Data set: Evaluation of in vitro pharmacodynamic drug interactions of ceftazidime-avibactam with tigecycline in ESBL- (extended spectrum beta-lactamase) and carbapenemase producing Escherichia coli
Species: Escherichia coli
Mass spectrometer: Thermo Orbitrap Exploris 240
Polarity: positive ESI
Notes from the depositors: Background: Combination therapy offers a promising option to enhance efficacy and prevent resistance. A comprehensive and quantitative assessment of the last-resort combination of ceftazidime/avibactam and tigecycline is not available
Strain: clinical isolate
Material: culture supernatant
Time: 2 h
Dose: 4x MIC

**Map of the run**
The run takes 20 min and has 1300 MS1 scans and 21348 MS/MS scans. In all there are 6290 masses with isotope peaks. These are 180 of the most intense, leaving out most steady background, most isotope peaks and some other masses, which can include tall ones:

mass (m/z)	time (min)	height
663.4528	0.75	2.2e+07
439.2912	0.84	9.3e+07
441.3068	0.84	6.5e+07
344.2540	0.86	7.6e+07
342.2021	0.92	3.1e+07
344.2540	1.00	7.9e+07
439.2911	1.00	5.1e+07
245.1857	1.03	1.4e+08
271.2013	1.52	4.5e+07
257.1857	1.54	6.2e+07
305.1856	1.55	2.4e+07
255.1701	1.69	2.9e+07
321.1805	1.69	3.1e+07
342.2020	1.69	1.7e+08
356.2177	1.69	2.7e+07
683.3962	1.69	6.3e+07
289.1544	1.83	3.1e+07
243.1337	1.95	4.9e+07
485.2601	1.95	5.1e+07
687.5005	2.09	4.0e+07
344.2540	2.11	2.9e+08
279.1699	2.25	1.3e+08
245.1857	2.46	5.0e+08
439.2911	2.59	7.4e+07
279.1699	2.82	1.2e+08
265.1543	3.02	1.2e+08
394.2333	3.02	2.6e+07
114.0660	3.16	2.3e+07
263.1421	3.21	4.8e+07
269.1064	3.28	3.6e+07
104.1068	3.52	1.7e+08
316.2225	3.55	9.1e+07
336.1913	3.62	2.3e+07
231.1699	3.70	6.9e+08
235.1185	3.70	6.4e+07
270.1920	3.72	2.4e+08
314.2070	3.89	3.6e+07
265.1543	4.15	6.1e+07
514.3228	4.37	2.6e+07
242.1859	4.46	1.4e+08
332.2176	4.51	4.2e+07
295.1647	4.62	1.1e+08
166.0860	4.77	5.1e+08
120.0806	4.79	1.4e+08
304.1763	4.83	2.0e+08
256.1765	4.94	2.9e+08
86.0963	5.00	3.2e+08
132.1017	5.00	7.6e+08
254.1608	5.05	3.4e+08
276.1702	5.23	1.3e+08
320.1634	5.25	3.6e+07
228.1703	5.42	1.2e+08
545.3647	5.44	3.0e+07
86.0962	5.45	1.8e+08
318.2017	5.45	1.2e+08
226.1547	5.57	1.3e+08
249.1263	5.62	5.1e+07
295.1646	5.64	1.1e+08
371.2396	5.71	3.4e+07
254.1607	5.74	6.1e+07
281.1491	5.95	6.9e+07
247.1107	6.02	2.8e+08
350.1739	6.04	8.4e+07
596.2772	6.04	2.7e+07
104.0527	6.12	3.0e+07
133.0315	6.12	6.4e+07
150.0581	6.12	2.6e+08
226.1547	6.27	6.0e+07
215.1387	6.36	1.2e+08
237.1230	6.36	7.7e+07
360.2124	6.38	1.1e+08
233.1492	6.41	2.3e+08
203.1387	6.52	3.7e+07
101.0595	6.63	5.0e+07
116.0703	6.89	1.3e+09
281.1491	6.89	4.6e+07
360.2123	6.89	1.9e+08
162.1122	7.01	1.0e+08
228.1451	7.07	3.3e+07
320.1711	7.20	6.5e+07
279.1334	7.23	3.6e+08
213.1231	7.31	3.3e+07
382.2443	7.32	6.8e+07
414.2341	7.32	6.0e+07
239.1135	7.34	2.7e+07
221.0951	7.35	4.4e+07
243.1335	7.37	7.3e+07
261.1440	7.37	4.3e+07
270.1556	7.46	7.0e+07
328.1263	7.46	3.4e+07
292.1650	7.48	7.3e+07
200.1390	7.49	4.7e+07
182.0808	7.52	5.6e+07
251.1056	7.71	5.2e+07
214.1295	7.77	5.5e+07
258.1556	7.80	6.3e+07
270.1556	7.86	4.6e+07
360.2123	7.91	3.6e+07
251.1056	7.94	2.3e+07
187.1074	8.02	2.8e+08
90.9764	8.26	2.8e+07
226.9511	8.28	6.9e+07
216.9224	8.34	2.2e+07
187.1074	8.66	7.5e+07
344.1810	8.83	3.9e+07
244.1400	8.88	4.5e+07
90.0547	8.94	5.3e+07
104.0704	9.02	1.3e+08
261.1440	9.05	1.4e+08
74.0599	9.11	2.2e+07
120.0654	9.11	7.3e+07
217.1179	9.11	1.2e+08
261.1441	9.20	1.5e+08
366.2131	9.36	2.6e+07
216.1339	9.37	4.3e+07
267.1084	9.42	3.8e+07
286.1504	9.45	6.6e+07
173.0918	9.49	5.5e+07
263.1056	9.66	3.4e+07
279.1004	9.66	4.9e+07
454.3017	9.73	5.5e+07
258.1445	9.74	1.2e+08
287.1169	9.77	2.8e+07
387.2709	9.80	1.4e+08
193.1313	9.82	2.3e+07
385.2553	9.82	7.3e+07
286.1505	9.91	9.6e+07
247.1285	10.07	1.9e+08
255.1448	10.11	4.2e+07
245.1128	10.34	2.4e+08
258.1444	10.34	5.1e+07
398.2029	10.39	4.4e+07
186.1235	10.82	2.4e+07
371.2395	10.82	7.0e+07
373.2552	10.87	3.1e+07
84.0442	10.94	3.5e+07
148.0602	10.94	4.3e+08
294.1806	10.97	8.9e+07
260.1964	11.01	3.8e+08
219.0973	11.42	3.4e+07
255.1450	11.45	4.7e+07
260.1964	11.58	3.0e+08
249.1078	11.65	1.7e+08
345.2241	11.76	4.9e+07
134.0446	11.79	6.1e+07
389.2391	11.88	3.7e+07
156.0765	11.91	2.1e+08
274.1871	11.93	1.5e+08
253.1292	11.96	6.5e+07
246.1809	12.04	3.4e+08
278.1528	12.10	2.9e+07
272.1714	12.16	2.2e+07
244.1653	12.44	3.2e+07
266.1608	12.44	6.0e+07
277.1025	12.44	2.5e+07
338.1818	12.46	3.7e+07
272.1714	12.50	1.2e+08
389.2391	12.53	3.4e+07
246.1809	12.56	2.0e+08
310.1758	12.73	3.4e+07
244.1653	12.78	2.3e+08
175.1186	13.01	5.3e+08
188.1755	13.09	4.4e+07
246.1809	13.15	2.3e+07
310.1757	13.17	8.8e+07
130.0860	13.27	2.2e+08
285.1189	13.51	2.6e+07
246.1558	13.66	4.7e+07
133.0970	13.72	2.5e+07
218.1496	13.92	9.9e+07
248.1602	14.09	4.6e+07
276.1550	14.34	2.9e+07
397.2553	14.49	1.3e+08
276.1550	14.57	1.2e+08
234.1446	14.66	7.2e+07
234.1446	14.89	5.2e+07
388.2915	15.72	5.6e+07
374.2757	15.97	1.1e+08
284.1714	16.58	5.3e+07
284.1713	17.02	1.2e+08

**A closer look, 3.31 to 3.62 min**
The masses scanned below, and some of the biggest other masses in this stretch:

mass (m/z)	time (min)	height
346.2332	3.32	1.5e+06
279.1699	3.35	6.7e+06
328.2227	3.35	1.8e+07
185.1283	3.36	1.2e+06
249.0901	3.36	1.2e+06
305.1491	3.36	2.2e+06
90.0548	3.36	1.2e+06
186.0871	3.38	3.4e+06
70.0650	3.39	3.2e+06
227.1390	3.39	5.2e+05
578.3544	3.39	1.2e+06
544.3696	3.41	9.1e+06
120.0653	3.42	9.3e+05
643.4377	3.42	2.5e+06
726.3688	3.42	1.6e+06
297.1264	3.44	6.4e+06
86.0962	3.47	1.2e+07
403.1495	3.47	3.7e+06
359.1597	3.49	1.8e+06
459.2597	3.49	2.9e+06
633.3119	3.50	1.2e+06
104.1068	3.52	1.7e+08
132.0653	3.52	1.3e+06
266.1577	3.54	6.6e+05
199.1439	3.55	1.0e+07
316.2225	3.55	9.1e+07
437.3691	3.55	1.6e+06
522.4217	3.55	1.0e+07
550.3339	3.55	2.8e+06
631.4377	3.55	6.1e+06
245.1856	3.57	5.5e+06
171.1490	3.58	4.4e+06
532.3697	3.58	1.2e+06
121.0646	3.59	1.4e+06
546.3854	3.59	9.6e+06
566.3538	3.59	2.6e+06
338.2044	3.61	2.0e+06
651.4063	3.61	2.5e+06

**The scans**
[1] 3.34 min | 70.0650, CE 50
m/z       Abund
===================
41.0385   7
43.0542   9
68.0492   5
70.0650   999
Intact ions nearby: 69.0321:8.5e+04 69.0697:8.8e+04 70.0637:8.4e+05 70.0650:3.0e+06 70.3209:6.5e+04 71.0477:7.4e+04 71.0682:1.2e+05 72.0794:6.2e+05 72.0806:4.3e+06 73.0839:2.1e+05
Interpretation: The ion is C4H8N+. May be an in-source fragment.
Peaks: 41.0385 = C3H5+ (loss of CH3N); 43.0542 = C3H7+ (loss of HCN); 70.0650 = precursor

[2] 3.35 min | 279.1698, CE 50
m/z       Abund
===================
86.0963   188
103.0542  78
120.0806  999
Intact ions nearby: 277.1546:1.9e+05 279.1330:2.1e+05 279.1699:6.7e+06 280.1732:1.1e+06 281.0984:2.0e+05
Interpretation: [M+H]+ of C15H22N2O3; a weak lead is H-Phe-Leu-OH, CC(C)CC(NC(=O)C(N)Cc1ccccc1)C(=O)O or something close to it. Class: Carboxylic acids and derivatives.
Peaks: 86.0963 = C5H12N+; 103.0542 = C8H7+; 120.0806 = C8H10N+

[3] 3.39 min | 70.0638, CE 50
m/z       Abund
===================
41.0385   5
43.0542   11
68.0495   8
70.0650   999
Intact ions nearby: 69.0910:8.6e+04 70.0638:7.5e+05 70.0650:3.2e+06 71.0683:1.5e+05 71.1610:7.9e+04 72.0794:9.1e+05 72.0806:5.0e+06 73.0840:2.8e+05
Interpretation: Tentative composition C4H8N+.
Peaks: 41.0385 = C3H5+ (loss of CH3N); 43.0542 = C3H7+ (loss of HCN); 70.0650 = precursor

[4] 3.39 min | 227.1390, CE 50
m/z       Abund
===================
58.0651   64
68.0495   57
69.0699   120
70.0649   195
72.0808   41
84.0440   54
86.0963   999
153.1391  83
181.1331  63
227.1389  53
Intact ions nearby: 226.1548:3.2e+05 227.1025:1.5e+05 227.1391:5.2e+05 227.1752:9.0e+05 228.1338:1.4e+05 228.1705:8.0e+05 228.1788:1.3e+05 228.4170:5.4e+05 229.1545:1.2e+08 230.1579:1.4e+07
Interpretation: Likely formula C11H18N2O3 ([M+H]+, ion C11H19N2O3+). Class: Carboxylic acids and derivatives. The spectrum may be mixed.
Ranked candidates for C11H18N2O3 [M+H]+: 0.08 CCC(C)C1NC(=O)C2C(O)CCN2C1=O; 0.05 CCC(C)C1NC(=O)C2CCC(O)N2C1=O; 0.04 cyclo(2-Hydroxy-Pro-Leu), CC(C)CC1NC(=O)C2(O)CCCN2C1=O; 0.04 Staphyloamide A, CCC(C)C1NC(=O)C2(O)CCCN2C1=O; 0.03 CC(C)CC1NC(=O)C2C(O)CCN2C1=O; 0.76 something else
Peaks: 58.0651 = C3H8N+; 68.0495 = C4H6N+; 69.0699 = C5H9+; 70.0649 = C4H8N+; 72.0808 = C4H10N+; 84.0440 = C4H6NO+; 86.0963 = C5H12N+; 153.1391 = C9H17N2+ (loss of C2H2O3); 181.1331 = C10H17N2O+ (loss of CH2O2); 227.1389 = precursor

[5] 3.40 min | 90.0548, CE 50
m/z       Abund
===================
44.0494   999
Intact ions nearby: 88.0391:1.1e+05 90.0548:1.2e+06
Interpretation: Likely formula C3H7NO2 ([M+H]+, ion C3H8NO2+). This scan alone may not settle the call.
Ranked candidates for C3H7NO2 [M+H]+: 0.46 Alanine, CC(N)C(=O)O; 0.12 Sarcosine, CNCC(=O)O; 0.42 something else
Peaks: 44.0494 = C2H6N+ (loss of CH2O2)

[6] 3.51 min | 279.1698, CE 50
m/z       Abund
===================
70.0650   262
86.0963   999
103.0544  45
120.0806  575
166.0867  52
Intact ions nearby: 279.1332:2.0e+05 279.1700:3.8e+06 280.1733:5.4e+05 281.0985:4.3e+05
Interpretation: [M+H]+ of C15H22N2O3; a weak lead is H-Leu-Phe-OH, CC(C)CC(N)C(=O)NC(Cc1ccccc1)C(=O)O or something close to it. Class: Carboxylic acids and derivatives.
Peaks: 70.0650 = C4H8N+; 86.0963 = C5H12N+; 103.0544 = C8H7+; 120.0806 = C8H10N+; 166.0867 = C9H12NO2+

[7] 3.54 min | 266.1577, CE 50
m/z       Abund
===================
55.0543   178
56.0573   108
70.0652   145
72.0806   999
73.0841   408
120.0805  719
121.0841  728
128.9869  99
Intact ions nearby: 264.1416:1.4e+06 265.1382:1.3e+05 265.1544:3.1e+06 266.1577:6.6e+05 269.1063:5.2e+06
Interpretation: [M+H]+ of C14H20N2O3; probably Valylphenylalanine, CC(C)C(N)C(=O)NC(Cc1ccccc1)C(=O)O or a near isomer. Class: Carboxylic acids and derivatives. The selected precursor is its M+1 isotope peak.

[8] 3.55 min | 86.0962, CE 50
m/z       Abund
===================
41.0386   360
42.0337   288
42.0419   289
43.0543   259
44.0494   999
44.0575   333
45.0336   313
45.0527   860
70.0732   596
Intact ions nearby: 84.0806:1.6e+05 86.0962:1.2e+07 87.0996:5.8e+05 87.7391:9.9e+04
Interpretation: Likely formula C5H11N ([M+H]+, ion C5H12N+). Some main peaks are unassigned, so the spectrum may be mixed.

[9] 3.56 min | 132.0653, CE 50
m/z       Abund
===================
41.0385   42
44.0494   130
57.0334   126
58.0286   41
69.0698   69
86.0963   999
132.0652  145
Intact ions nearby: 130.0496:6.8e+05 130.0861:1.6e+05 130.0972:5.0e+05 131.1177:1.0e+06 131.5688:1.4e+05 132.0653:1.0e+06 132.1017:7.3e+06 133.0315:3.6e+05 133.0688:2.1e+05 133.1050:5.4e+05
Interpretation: Fragments with one fitting formula: 69.0698 C5H9+, 57.0334 C3H5O+, 44.0494 C2H6N+. The spectrum may be mixed.

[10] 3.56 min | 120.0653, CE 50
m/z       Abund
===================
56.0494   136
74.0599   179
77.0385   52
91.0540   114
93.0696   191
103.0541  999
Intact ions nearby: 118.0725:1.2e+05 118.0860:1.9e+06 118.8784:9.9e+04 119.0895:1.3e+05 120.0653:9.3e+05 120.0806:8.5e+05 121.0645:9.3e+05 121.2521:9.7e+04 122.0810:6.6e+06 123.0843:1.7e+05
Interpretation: The ion is C4H10NO3+.

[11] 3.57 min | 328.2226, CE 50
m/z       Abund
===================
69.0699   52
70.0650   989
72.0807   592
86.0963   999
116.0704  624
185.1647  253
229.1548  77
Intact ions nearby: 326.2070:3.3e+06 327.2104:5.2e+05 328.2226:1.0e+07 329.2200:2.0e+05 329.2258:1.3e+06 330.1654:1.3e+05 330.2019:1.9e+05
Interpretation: Likely formula C16H29N3O4 ([M+H]+, ion C16H30N3O4+). Class: Carboxylic acids and derivatives.
Ranked candidates for C16H29N3O4 [M+H]+: 0.14 Ile-Val-Pro, CCC(C)C(N)C(=O)NC(C(=O)N1CCCC1C(=O)O)C(C)C; 0.06 Leu-Val-Pro, CC(C)CC(N)C(=O)NC(C(=O)N1CCCC1C(=O)O)C(C)C; 0.06 Val-Ile-Pro, CCC(C)C(NC(=O)C(N)C(C)C)C(=O)N1CCCC1C(=O)O; 0.74 something else
Peaks: 69.0699 = C5H9+; 70.0650 = C4H8N+; 72.0807 = C4H10N+; 86.0963 = C5H12N+; 116.0704 = C5H10NO2+; 185.1647 = C10H21N2O+; 229.1548 = C11H21N2O3+ (loss of C5H9NO)

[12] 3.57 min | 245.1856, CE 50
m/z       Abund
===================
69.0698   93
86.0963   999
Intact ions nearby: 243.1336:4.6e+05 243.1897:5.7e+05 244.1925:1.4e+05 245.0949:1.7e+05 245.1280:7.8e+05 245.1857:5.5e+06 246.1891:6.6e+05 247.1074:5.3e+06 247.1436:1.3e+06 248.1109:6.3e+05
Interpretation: [M+H]+ of C12H24N2O3; a weak lead is H-Leu-Ile-OH, CCC(C)C(NC(=O)C(N)CC(C)C)C(=O)O or something close to it. Class: Carboxylic acids and derivatives.
Peaks: 69.0698 = C5H9+; 86.0963 = C5H12N+

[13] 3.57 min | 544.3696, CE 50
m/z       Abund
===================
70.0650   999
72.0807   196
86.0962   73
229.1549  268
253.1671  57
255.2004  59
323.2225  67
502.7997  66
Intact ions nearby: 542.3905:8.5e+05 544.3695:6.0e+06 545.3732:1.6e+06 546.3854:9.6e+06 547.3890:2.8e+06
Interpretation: Fragments with one fitting formula: 86.0962 C5H12N+, 72.0807 C4H10N+, 70.0650 C4H8N+. Possible markers: 70.0650 (proline immonium).

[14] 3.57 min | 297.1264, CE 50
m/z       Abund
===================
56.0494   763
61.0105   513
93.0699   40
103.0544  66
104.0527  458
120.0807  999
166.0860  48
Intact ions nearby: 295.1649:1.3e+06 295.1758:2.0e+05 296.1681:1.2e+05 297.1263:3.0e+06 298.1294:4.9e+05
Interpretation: [M+H]+ of C14H20N2O3S; probably H-Phe-Met-OH, CSCCC(NC(=O)C(N)Cc1ccccc1)C(=O)O or a near isomer.
Peaks: 56.0494 = C3H6N+; 61.0105 = C2H5S+; 93.0699 = C7H9+; 103.0544 = C8H7+; 104.0527 = C4H10NS+; 120.0807 = C8H10N+; 166.0860 = C9H12NO2+

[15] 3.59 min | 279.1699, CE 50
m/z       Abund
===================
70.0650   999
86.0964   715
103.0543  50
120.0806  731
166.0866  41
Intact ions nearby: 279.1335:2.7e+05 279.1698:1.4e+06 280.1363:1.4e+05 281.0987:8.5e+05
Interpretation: [M+H]+ of C15H22N2O3; a weak lead is H-Leu-Phe-OH, CC(C)CC(N)C(=O)NC(Cc1ccccc1)C(=O)O or something close to it. Class: Carboxylic acids and derivatives.
Ranked candidates for C15H22N2O3 [M+H]+: 0.49 H-Leu-Phe-OH, CC(C)CC(N)C(=O)NC(Cc1ccccc1)C(=O)O; 0.06 H-Ile-Phe, CCC(C)C(N)C(=O)NC(Cc1ccccc1)C(=O)O; 0.45 something else
Peaks: 70.0650 = C4H8N+; 86.0964 = C5H12N+; 103.0543 = C8H7+; 120.0806 = C8H10N+; 166.0866 = C9H12NO2+

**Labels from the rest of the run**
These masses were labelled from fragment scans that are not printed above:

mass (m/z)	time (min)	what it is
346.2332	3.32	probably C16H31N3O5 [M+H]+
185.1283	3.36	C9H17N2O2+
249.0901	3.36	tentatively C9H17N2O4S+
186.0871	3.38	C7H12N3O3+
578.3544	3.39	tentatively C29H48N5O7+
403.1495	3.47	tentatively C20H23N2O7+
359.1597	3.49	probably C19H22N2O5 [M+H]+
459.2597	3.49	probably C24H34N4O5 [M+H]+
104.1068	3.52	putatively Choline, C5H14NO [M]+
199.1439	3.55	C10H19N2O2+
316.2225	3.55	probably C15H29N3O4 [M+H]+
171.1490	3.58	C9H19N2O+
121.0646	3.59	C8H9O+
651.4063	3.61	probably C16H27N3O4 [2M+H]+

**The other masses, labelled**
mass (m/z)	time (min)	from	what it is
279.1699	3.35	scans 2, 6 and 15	tentatively H-Phe-Leu-OH or an isomer, C15H22N2O3 [M+H]+
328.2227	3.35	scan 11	probably C16H29N3O4 [M+H]+
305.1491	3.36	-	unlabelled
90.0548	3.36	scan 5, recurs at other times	probably C3H7NO2 [M+H]+ (perhaps background, or a peak's tail)
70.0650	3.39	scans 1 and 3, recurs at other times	C4H8N+ (perhaps background, or a peak's tail)
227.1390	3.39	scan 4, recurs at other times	probably C11H18N2O3 [M+H]+ (the spectrum may be mixed) (perhaps background, or a peak's tail)
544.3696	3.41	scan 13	unlabelled
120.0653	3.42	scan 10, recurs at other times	probably C4H10NO3+ (perhaps background, or a peak's tail)
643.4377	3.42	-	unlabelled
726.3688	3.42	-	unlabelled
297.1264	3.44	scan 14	likely H-Phe-Met-OH or an isomer, C14H20N2O3S [M+H]+
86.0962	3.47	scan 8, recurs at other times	probably C5H11N [M+H]+ (the spectrum may be mixed) (perhaps background, or a peak's tail)
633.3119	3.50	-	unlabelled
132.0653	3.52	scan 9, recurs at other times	unlabelled (perhaps background, or a peak's tail)
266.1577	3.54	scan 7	perhaps an isotope peak of C14H21N2O3+
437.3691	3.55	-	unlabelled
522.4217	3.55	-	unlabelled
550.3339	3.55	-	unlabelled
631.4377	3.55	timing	probably [2M+H]+ of the molecule that gives 316.2225 (C15H29N3O4)
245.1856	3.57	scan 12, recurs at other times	tentatively H-Leu-Ile-OH or an isomer, C12H24N2O3 [M+H]+ (perhaps background, or a peak's tail)
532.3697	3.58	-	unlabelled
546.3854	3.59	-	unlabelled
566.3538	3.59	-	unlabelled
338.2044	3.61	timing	probably [M+Na]+ of the molecule that gives 316.2225 (C15H29N3O4)

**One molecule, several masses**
- At 3.55 min, 3 masses probably come from one molecule, C15H29N3O4: 316.2225 [M+H]+, 338.2044 [M+Na]+ and 631.4377 [2M+H]+.